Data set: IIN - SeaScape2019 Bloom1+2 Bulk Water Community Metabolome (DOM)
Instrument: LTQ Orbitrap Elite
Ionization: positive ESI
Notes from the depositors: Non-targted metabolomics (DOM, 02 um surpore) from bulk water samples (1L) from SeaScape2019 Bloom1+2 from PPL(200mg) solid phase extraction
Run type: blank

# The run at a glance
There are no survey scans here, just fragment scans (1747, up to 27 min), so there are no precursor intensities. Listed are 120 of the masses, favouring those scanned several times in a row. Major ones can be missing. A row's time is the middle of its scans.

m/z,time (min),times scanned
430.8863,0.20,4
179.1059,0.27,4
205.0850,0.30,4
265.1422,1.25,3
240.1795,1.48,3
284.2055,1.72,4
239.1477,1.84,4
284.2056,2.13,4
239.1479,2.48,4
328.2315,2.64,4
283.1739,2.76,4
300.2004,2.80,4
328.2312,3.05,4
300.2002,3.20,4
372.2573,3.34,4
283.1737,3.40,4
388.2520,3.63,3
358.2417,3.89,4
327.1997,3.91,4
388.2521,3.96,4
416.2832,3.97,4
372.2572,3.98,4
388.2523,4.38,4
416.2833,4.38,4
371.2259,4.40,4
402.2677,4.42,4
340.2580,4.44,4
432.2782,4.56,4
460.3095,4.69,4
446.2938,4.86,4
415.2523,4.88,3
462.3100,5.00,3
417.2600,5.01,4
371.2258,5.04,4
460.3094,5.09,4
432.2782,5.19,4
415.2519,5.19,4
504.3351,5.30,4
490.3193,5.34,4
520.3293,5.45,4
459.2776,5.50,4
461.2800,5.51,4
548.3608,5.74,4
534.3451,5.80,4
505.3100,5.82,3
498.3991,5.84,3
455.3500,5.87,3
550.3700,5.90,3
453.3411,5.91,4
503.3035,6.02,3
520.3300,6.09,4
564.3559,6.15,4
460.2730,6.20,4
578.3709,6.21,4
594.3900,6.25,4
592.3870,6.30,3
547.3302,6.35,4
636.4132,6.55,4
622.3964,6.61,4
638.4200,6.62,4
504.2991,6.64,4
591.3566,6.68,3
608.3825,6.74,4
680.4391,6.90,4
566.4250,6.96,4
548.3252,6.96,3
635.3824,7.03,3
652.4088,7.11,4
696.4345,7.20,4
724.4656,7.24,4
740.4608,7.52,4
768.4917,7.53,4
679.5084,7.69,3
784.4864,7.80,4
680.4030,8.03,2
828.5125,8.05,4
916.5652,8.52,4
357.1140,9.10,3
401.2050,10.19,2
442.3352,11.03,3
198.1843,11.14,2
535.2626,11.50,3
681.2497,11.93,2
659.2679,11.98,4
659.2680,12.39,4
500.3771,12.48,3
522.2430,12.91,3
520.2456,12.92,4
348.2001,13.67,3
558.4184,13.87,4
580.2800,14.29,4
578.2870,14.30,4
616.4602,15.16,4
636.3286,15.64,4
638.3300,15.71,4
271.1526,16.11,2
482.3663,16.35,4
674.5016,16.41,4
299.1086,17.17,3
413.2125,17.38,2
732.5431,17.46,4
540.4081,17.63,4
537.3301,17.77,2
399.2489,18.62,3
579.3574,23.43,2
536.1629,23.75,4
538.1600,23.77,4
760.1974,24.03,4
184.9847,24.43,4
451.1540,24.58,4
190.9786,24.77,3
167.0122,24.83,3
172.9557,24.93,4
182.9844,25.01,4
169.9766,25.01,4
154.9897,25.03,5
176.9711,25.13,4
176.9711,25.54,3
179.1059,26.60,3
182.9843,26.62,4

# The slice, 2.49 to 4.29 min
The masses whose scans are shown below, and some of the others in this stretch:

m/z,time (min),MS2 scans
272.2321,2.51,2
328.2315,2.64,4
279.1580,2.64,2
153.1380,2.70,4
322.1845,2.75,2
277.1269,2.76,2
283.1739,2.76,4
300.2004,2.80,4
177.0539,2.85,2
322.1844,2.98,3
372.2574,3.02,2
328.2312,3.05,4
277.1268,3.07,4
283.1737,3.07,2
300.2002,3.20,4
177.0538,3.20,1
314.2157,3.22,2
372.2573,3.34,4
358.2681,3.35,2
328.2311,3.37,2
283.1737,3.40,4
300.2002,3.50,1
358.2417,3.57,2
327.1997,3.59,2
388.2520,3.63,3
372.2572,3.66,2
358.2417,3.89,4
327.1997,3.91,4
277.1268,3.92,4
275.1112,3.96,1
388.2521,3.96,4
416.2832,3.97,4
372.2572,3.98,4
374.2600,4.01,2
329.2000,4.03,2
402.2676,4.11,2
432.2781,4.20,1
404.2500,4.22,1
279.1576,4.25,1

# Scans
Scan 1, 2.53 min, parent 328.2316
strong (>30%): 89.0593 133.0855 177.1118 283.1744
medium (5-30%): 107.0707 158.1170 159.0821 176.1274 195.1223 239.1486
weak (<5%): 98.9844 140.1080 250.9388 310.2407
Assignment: Tentatively CCOCCOCCOCCOCCOCCOCCO (C14H30O7, [M+NH4]+). (p = 0.61).
Structure candidates for C14H30O7 [M+NH4]+, most likely first:
  0.61 CCOCCOCCOCCOCCOCCOCCO
  0.39 none of these
Annotated peaks:
  283.1744 C12H27O7+ loss of C2H7N
  239.1486 C10H23O6+ loss of C4H11NO
  195.1223 C8H19O5+
  177.1118 C8H17O4+
  176.1274 C8H18NO3+
  158.1170 C8H16NO2+
  133.0855 C6H13O3+
  107.0707 C4H11O3+
  89.0593 C4H9O2+

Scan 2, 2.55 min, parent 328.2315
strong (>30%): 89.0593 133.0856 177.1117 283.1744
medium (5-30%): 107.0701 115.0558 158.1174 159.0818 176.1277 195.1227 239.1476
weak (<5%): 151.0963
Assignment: Tentatively CCOCCOCCOCCOCCOCCOCCO (C14H30O7, [M+NH4]+). (p = 0.61). Likely class: Organooxygen compounds.
Structure candidates for C14H30O7 [M+NH4]+, most likely first:
  0.61 CCOCCOCCOCCOCCOCCOCCO
  0.39 none of these
Annotated peaks:
  283.1744 C12H27O7+ loss of C2H7N
  239.1476 C10H23O6+ loss of C4H11NO
  195.1227 C8H19O5+
  177.1117 C8H17O4+
  176.1277 C8H18NO3+
  158.1174 C8H16NO2+
  151.0963 C6H15O4+
  133.0856 C6H13O3+
  107.0701 C4H11O3+
  89.0593 C4H9O2+

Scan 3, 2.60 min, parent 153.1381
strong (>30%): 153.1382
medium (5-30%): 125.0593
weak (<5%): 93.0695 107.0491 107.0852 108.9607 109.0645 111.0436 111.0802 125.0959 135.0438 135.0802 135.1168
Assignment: Ion formula probably C9H17N2+. The call may need more than this one scan.

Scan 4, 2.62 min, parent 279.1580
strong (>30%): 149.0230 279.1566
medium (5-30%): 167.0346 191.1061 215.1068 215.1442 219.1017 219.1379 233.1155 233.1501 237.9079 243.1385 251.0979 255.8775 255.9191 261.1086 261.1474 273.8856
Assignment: Mass differences fit H2O to 261.1474, C2H6O to 233.1155, C2H4O2 to 219.1379. Candidate ion formulas, none certain: C16H23O4+ 0.88. If right, neutral C16H22O4, [M+H]+. Under C16H23O4+: peaks explained: 261.1474 C16H21O3+, 233.1155 C14H17O3+, 219.1379 C14H19O2+, 219.1017 C13H15O3+, 215.1068 C14H15O2+, 191.1061 C12H15O2+, 149.0230 C8H5O3+.

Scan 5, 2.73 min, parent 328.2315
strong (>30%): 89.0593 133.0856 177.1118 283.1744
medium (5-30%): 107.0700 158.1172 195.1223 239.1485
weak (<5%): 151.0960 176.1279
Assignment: Tentatively CCOCCOCCOCCOCCOCCOCCO (C14H30O7, [M+NH4]+). (p = 0.63). Likely class: Organooxygen compounds.
Structure candidates for C14H30O7 [M+NH4]+, most likely first:
  0.63 CCOCCOCCOCCOCCOCCOCCO
  0.37 none of these
Annotated peaks:
  283.1744 C12H27O7+ loss of C2H7N
  239.1485 C10H23O6+ loss of C4H11NO
  195.1223 C8H19O5+
  177.1118 C8H17O4+
  176.1279 C8H18NO3+
  158.1172 C8H16NO2+
  151.0960 C6H15O4+
  133.0856 C6H13O3+
  107.0700 C4H11O3+
  89.0593 C4H9O2+

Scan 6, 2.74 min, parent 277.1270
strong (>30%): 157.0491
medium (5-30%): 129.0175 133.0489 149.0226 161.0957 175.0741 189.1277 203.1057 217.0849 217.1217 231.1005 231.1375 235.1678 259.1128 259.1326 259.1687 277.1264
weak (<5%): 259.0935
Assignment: Likely Triethyl citrate, CCOC(=O)CC(O)(CC(=O)OCC)C(=O)OCC or a close isomer (C12H20O7, [M+H]+). (p = 0.77).
Structure candidates for C12H20O7 [M+H]+, most likely first:
  0.30 Triethyl citrate, CCOC(=O)CC(O)(CC(=O)OCC)C(=O)OCC
  0.03 diethyl 3-hydroxy-3-(2-methoxyacetyl)pentanedioate, CCOC(=O)CC(O)(CC(=O)OCC)C(=O)COC
  0.67 none of these
Annotated peaks:
  277.1264 C12H21O7+ precursor
  175.0741 C11H11O2+
  161.0957 C11H13O+
  157.0491 C7H9O4+
  149.0226 C8H5O3+
  133.0489 C5H9O4+
  129.0175 C5H5O4+

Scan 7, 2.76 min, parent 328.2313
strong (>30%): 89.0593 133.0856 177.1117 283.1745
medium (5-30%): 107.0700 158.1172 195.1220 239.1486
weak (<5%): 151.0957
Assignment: Tentatively CCOCCOCCOCCOCCOCCOCCO (C14H30O7, [M+NH4]+). (p = 0.63). Likely class: Organooxygen compounds.
Structure candidates for C14H30O7 [M+NH4]+, most likely first:
  0.63 CCOCCOCCOCCOCCOCCOCCO
  0.37 none of these
Annotated peaks:
  283.1745 C12H27O7+ loss of C2H7N
  239.1486 C10H23O6+ loss of C4H11NO
  195.1220 C8H19O5+
  177.1117 C8H17O4+
  158.1172 C8H16NO2+
  151.0957 C6H15O4+
  133.0856 C6H13O3+
  107.0700 C4H11O3+
  89.0593 C4H9O2+

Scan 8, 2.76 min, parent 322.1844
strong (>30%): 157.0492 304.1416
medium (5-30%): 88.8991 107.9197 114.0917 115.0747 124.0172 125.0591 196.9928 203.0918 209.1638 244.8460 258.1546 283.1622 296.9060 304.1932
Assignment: By mass alone: 125.0591 C7H9O2+, 115.0747 C6H11O2+.

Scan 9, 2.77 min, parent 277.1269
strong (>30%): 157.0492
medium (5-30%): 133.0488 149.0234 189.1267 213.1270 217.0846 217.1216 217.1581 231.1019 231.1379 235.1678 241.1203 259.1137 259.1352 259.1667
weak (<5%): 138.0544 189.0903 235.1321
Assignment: Likely Triethyl citrate, CCOC(=O)CC(O)(CC(=O)OCC)C(=O)OCC or a close isomer (C12H20O7, [M+H]+). (p = 0.76).
Structure candidates for C12H20O7 [M+H]+, most likely first:
  0.29 Triethyl citrate, CCOC(=O)CC(O)(CC(=O)OCC)C(=O)OCC
  0.03 diethyl 3-hydroxy-3-(2-methoxyacetyl)pentanedioate, CCOC(=O)CC(O)(CC(=O)OCC)C(=O)COC
  0.68 none of these
Annotated peaks:
  157.0492 C7H9O4+
  149.0234 C8H5O3+
  133.0488 C5H9O4+

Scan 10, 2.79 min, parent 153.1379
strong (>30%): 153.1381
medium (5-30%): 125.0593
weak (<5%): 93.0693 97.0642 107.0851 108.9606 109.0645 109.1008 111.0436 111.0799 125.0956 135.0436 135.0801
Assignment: Ion formula probably C9H17N2+. The call may need more than this one scan.

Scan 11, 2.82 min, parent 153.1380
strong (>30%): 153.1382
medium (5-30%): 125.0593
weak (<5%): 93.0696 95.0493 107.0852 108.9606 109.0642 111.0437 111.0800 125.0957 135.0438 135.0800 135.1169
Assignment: Ion formula probably C9H17N2+. The call may need more than this one scan.

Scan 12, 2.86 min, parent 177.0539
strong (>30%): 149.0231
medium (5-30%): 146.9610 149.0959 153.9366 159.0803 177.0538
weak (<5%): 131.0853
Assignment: Ion formula probably C10H9O3+. (p = 0.57).
Structure candidates for C10H10O4 [M+H-H2O]+, most likely first:
  0.12 Monoethyl phthalate, CCOC(=O)c1ccccc1C(=O)O
  0.88 none of these
Annotated peaks:
  177.0538 C10H9O3+ precursor
  149.0231 C8H5O3+ loss of C2H4

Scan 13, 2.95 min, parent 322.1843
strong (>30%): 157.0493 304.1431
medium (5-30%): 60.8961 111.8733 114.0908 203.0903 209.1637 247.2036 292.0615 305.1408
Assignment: By mass alone: 114.0908 C6H12NO+.

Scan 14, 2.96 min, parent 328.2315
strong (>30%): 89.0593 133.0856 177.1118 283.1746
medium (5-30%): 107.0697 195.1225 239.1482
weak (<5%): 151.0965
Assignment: Tentatively CCOCCOCCOCCOCCOCCOCCO (C14H30O7, [M+NH4]+). (p = 0.63). Likely class: Organooxygen compounds.
Structure candidates for C14H30O7 [M+NH4]+, most likely first:
  0.63 CCOCCOCCOCCOCCOCCOCCO
  0.37 none of these
Annotated peaks:
  283.1746 C12H27O7+ loss of C2H7N
  239.1482 C10H23O6+ loss of C4H11NO
  195.1225 C8H19O5+
  177.1118 C8H17O4+
  151.0965 C6H15O4+
  133.0856 C6H13O3+
  107.0697 C4H11O3+
  89.0593 C4H9O2+

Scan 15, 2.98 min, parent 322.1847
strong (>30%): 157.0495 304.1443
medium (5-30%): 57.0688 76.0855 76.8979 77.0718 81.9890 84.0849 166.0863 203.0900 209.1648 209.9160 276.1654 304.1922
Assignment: Ion formula probably C14H28NO7+. The call may need more than this one scan. (p = 0.59).
Annotated peaks:
  203.0900 C9H15O5+
  166.0863 C9H12NO2+
  157.0495 C7H9O4+
  57.0688 C4H9+

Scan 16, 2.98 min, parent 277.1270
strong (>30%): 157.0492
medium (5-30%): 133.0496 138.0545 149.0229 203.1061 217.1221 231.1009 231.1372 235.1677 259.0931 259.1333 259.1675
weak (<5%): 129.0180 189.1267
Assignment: Likely Triethyl citrate, CCOC(=O)CC(O)(CC(=O)OCC)C(=O)OCC or a close isomer (C12H20O7, [M+H]+). (p = 0.77).
Structure candidates for C12H20O7 [M+H]+, most likely first:
  0.30 Triethyl citrate, CCOC(=O)CC(O)(CC(=O)OCC)C(=O)OCC
  0.03 diethyl 3-hydroxy-3-(2-methoxyacetyl)pentanedioate, CCOC(=O)CC(O)(CC(=O)OCC)C(=O)COC
  0.67 none of these
Annotated peaks:
  157.0492 C7H9O4+
  149.0229 C8H5O3+
  133.0496 C5H9O4+
  129.0180 C5H5O4+

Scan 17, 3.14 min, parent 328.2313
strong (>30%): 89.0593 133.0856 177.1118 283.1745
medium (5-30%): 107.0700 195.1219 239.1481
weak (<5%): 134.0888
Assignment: Tentatively CCOCCOCCOCCOCCOCCOCCO (C14H30O7, [M+NH4]+). (p = 0.63). Likely class: Organooxygen compounds.
Structure candidates for C14H30O7 [M+NH4]+, most likely first:
  0.63 CCOCCOCCOCCOCCOCCOCCO
  0.37 none of these
Annotated peaks:
  283.1745 C12H27O7+ loss of C2H7N
  239.1481 C10H23O6+ loss of C4H11NO
  195.1219 C8H19O5+
  177.1118 C8H17O4+
  133.0856 C6H13O3+
  107.0700 C4H11O3+
  89.0593 C4H9O2+

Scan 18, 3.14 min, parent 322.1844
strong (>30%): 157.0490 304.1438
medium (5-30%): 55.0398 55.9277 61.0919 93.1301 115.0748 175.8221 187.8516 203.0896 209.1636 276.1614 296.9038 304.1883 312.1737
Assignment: By mass alone: 115.0748 C6H11O2+.

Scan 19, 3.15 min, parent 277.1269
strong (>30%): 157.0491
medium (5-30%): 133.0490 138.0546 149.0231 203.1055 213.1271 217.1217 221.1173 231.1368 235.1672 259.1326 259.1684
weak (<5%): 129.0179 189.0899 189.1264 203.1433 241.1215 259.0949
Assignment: Likely Triethyl citrate, CCOC(=O)CC(O)(CC(=O)OCC)C(=O)OCC or a close isomer (C12H20O7, [M+H]+). (p = 0.77).
Structure candidates for C12H20O7 [M+H]+, most likely first:
  0.30 Triethyl citrate, CCOC(=O)CC(O)(CC(=O)OCC)C(=O)OCC
  0.03 diethyl 3-hydroxy-3-(2-methoxyacetyl)pentanedioate, CCOC(=O)CC(O)(CC(=O)OCC)C(=O)COC
  0.67 none of these
Annotated peaks:
  157.0491 C7H9O4+
  149.0231 C8H5O3+
  133.0490 C5H9O4+
  129.0179 C5H5O4+

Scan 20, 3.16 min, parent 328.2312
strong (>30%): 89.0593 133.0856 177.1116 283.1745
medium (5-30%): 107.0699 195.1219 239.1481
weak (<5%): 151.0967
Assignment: Tentatively CCOCCOCCOCCOCCOCCOCCO (C14H30O7, [M+NH4]+). (p = 0.63). Likely class: Organooxygen compounds.
Structure candidates for C14H30O7 [M+NH4]+, most likely first:
  0.63 CCOCCOCCOCCOCCOCCOCCO
  0.37 none of these
Annotated peaks:
  283.1745 C12H27O7+ loss of C2H7N
  239.1481 C10H23O6+ loss of C4H11NO
  195.1219 C8H19O5+
  177.1116 C8H17O4+
  151.0967 C6H15O4+
  133.0856 C6H13O3+
  107.0699 C4H11O3+
  89.0593 C4H9O2+

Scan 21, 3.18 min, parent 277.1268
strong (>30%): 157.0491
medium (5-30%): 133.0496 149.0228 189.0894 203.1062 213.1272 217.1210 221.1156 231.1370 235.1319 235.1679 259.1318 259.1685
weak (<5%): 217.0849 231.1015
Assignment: Likely Triethyl citrate, CCOC(=O)CC(O)(CC(=O)OCC)C(=O)OCC or a close isomer (C12H20O7, [M+H]+). (p = 0.77).
Structure candidates for C12H20O7 [M+H]+, most likely first:
  0.30 Triethyl citrate, CCOC(=O)CC(O)(CC(=O)OCC)C(=O)OCC
  0.03 diethyl 3-hydroxy-3-(2-methoxyacetyl)pentanedioate, CCOC(=O)CC(O)(CC(=O)OCC)C(=O)COC
  0.67 none of these
Annotated peaks:
  157.0491 C7H9O4+
  149.0228 C8H5O3+
  133.0496 C5H9O4+

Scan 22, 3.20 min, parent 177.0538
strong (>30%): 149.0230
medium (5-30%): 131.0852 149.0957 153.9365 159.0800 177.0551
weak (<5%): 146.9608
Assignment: Ion formula probably C10H9O3+. (p = 0.57).
Structure candidates for C10H10O4 [M+H-H2O]+, most likely first:
  0.12 Monoethyl phthalate, CCOC(=O)c1ccccc1C(=O)O
  0.88 none of these
Annotated peaks:
  177.0551 C10H9O3+ precursor
  149.0230 C8H5O3+ loss of C2H4

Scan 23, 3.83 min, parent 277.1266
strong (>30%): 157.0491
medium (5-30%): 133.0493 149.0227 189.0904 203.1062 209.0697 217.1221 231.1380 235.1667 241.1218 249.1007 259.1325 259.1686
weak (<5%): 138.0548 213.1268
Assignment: Likely Triethyl citrate, CCOC(=O)CC(O)(CC(=O)OCC)C(=O)OCC or a close isomer (C12H20O7, [M+H]+). (p = 0.76).
Structure candidates for C12H20O7 [M+H]+, most likely first:
  0.29 Triethyl citrate, CCOC(=O)CC(O)(CC(=O)OCC)C(=O)OCC
  0.03 diethyl 3-hydroxy-3-(2-methoxyacetyl)pentanedioate, CCOC(=O)CC(O)(CC(=O)OCC)C(=O)COC
  0.68 none of these
Annotated peaks:
  157.0491 C7H9O4+
  149.0227 C8H5O3+
  133.0493 C5H9O4+

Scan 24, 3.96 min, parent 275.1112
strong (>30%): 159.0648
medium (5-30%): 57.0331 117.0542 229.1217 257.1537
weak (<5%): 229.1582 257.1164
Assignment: Ion formula probably C12H19O7+. (p = 0.57).
Structure candidates for C12H18O7 [M+H]+, most likely first:
  0.09 2,3-diacetyloxypropyl 4-oxopentanoate, CC(=O)CCC(=O)OCC(COC(C)=O)OC(C)=O
  0.08 CC(=O)CCC(=O)OC(COC(C)=O)COC(C)=O (in silico)
  0.83 none of these
Annotated peaks:
  159.0648 C7H11O4+
  117.0542 C5H9O3+
  57.0331 C3H5O+

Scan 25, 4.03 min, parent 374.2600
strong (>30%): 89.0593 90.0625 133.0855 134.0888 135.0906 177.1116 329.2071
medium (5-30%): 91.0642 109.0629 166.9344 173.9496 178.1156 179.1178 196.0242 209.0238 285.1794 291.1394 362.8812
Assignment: By mass alone: 133.0855 C6H13O3+, 89.0593 C4H9O2+. Commonly read as 133.0855 (polyethylene glycol unit), 89.0593 (polyethylene glycol unit), though other structures fit.

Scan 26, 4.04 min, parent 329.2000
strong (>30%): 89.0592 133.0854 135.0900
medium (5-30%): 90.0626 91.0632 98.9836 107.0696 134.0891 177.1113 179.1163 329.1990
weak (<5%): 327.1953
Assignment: By mass alone: 107.0696 C4H11O3+, 89.0592 C4H9O2+. Commonly read as 89.0592 (polyethylene glycol unit), though other structures fit.

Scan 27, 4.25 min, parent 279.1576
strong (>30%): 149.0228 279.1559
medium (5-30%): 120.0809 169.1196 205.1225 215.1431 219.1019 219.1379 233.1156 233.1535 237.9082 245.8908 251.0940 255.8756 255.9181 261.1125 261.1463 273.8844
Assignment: Mass differences fit CH2O2 to 233.1535, C2H6O to 233.1156, C2H4O2 to 219.1379. Candidate ion formulas, none certain: C16H23O4+ 0.62. If right, neutral C16H22O4, [M+H]+. Under C16H23O4+: assigned product ions: 233.1535 C15H21O2+, 233.1156 C14H17O3+, 219.1379 C14H19O2+, 219.1019 C13H15O3+, 215.1431 C15H19O+, 205.1225 C13H17O2+, 149.0228 C8H5O3+.

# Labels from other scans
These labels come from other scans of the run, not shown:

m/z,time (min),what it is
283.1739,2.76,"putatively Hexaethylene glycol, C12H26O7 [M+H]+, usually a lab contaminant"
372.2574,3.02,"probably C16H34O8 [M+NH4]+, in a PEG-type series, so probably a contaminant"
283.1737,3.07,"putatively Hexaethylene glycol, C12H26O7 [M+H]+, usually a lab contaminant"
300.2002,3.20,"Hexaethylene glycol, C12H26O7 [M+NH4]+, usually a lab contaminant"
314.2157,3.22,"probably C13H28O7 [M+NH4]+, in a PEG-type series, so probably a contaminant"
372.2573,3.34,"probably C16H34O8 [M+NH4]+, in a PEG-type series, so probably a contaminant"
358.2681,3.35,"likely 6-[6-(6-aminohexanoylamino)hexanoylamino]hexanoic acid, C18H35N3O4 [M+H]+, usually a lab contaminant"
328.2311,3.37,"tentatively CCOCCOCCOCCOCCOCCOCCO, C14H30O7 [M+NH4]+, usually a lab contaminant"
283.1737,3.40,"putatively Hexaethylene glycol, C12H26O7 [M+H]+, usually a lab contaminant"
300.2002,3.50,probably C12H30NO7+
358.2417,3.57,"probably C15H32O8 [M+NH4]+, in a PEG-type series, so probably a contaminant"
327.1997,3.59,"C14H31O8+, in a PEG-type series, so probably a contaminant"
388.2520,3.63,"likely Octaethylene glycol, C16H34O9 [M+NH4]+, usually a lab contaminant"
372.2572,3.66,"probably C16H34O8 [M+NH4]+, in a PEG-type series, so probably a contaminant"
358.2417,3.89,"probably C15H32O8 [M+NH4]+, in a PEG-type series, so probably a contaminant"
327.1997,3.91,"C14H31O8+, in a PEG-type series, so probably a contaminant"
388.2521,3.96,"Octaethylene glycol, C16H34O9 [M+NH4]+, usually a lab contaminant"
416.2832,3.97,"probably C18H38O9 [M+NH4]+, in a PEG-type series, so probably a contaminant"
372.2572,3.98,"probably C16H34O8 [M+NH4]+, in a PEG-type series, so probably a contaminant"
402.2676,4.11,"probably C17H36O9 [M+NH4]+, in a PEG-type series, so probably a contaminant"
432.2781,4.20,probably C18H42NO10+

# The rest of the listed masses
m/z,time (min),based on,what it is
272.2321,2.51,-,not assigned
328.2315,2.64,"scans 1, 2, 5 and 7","tentatively CCOCCOCCOCCOCCOCCOCCO, C14H30O7 [M+NH4]+, usually a lab contaminant"
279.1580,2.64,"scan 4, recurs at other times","not assigned (perhaps background, or a peak's tail)"
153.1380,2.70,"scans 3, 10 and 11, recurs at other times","tentatively C9H17N2+ (perhaps background, or a peak's tail)"
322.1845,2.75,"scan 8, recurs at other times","not assigned (perhaps background, or a peak's tail)"
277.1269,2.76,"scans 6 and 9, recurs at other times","likely Triethyl citrate or an isomer, C12H20O7 [M+H]+, usually a lab contaminant (perhaps background, or a peak's tail)"
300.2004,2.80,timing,"probably [M+NH4]+ of the molecule that gives 283.1739 (putatively Hexaethylene glycol), usually a lab contaminant"
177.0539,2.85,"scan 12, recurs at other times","tentatively C10H9O3+ (perhaps background, or a peak's tail)"
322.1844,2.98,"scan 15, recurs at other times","tentatively C14H28NO7+ (perhaps background, or a peak's tail)"
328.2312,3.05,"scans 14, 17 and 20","tentatively CCOCCOCCOCCOCCOCCOCCO, C14H30O7 [M+NH4]+, usually a lab contaminant"
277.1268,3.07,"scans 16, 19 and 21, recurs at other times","likely Triethyl citrate or an isomer, C12H20O7 [M+H]+, usually a lab contaminant (perhaps background, or a peak's tail)"
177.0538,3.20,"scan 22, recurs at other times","tentatively C10H9O3+ (perhaps background, or a peak's tail)"
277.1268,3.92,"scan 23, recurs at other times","likely Triethyl citrate or an isomer, C12H20O7 [M+H]+, usually a lab contaminant (perhaps background, or a peak's tail)"
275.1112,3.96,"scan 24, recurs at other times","tentatively C12H19O7+ (perhaps background, or a peak's tail)"
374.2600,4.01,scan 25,not assigned
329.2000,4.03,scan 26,not assigned
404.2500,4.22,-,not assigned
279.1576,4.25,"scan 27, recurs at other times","not assigned (perhaps background, or a peak's tail)"

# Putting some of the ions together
- At 2.76 min, 2 masses probably come from one molecule, putatively Hexaethylene glycol (C12H26O7), usually a lab contaminant: 283.1739 [M+H]+ and 300.2004 [M+NH4]+.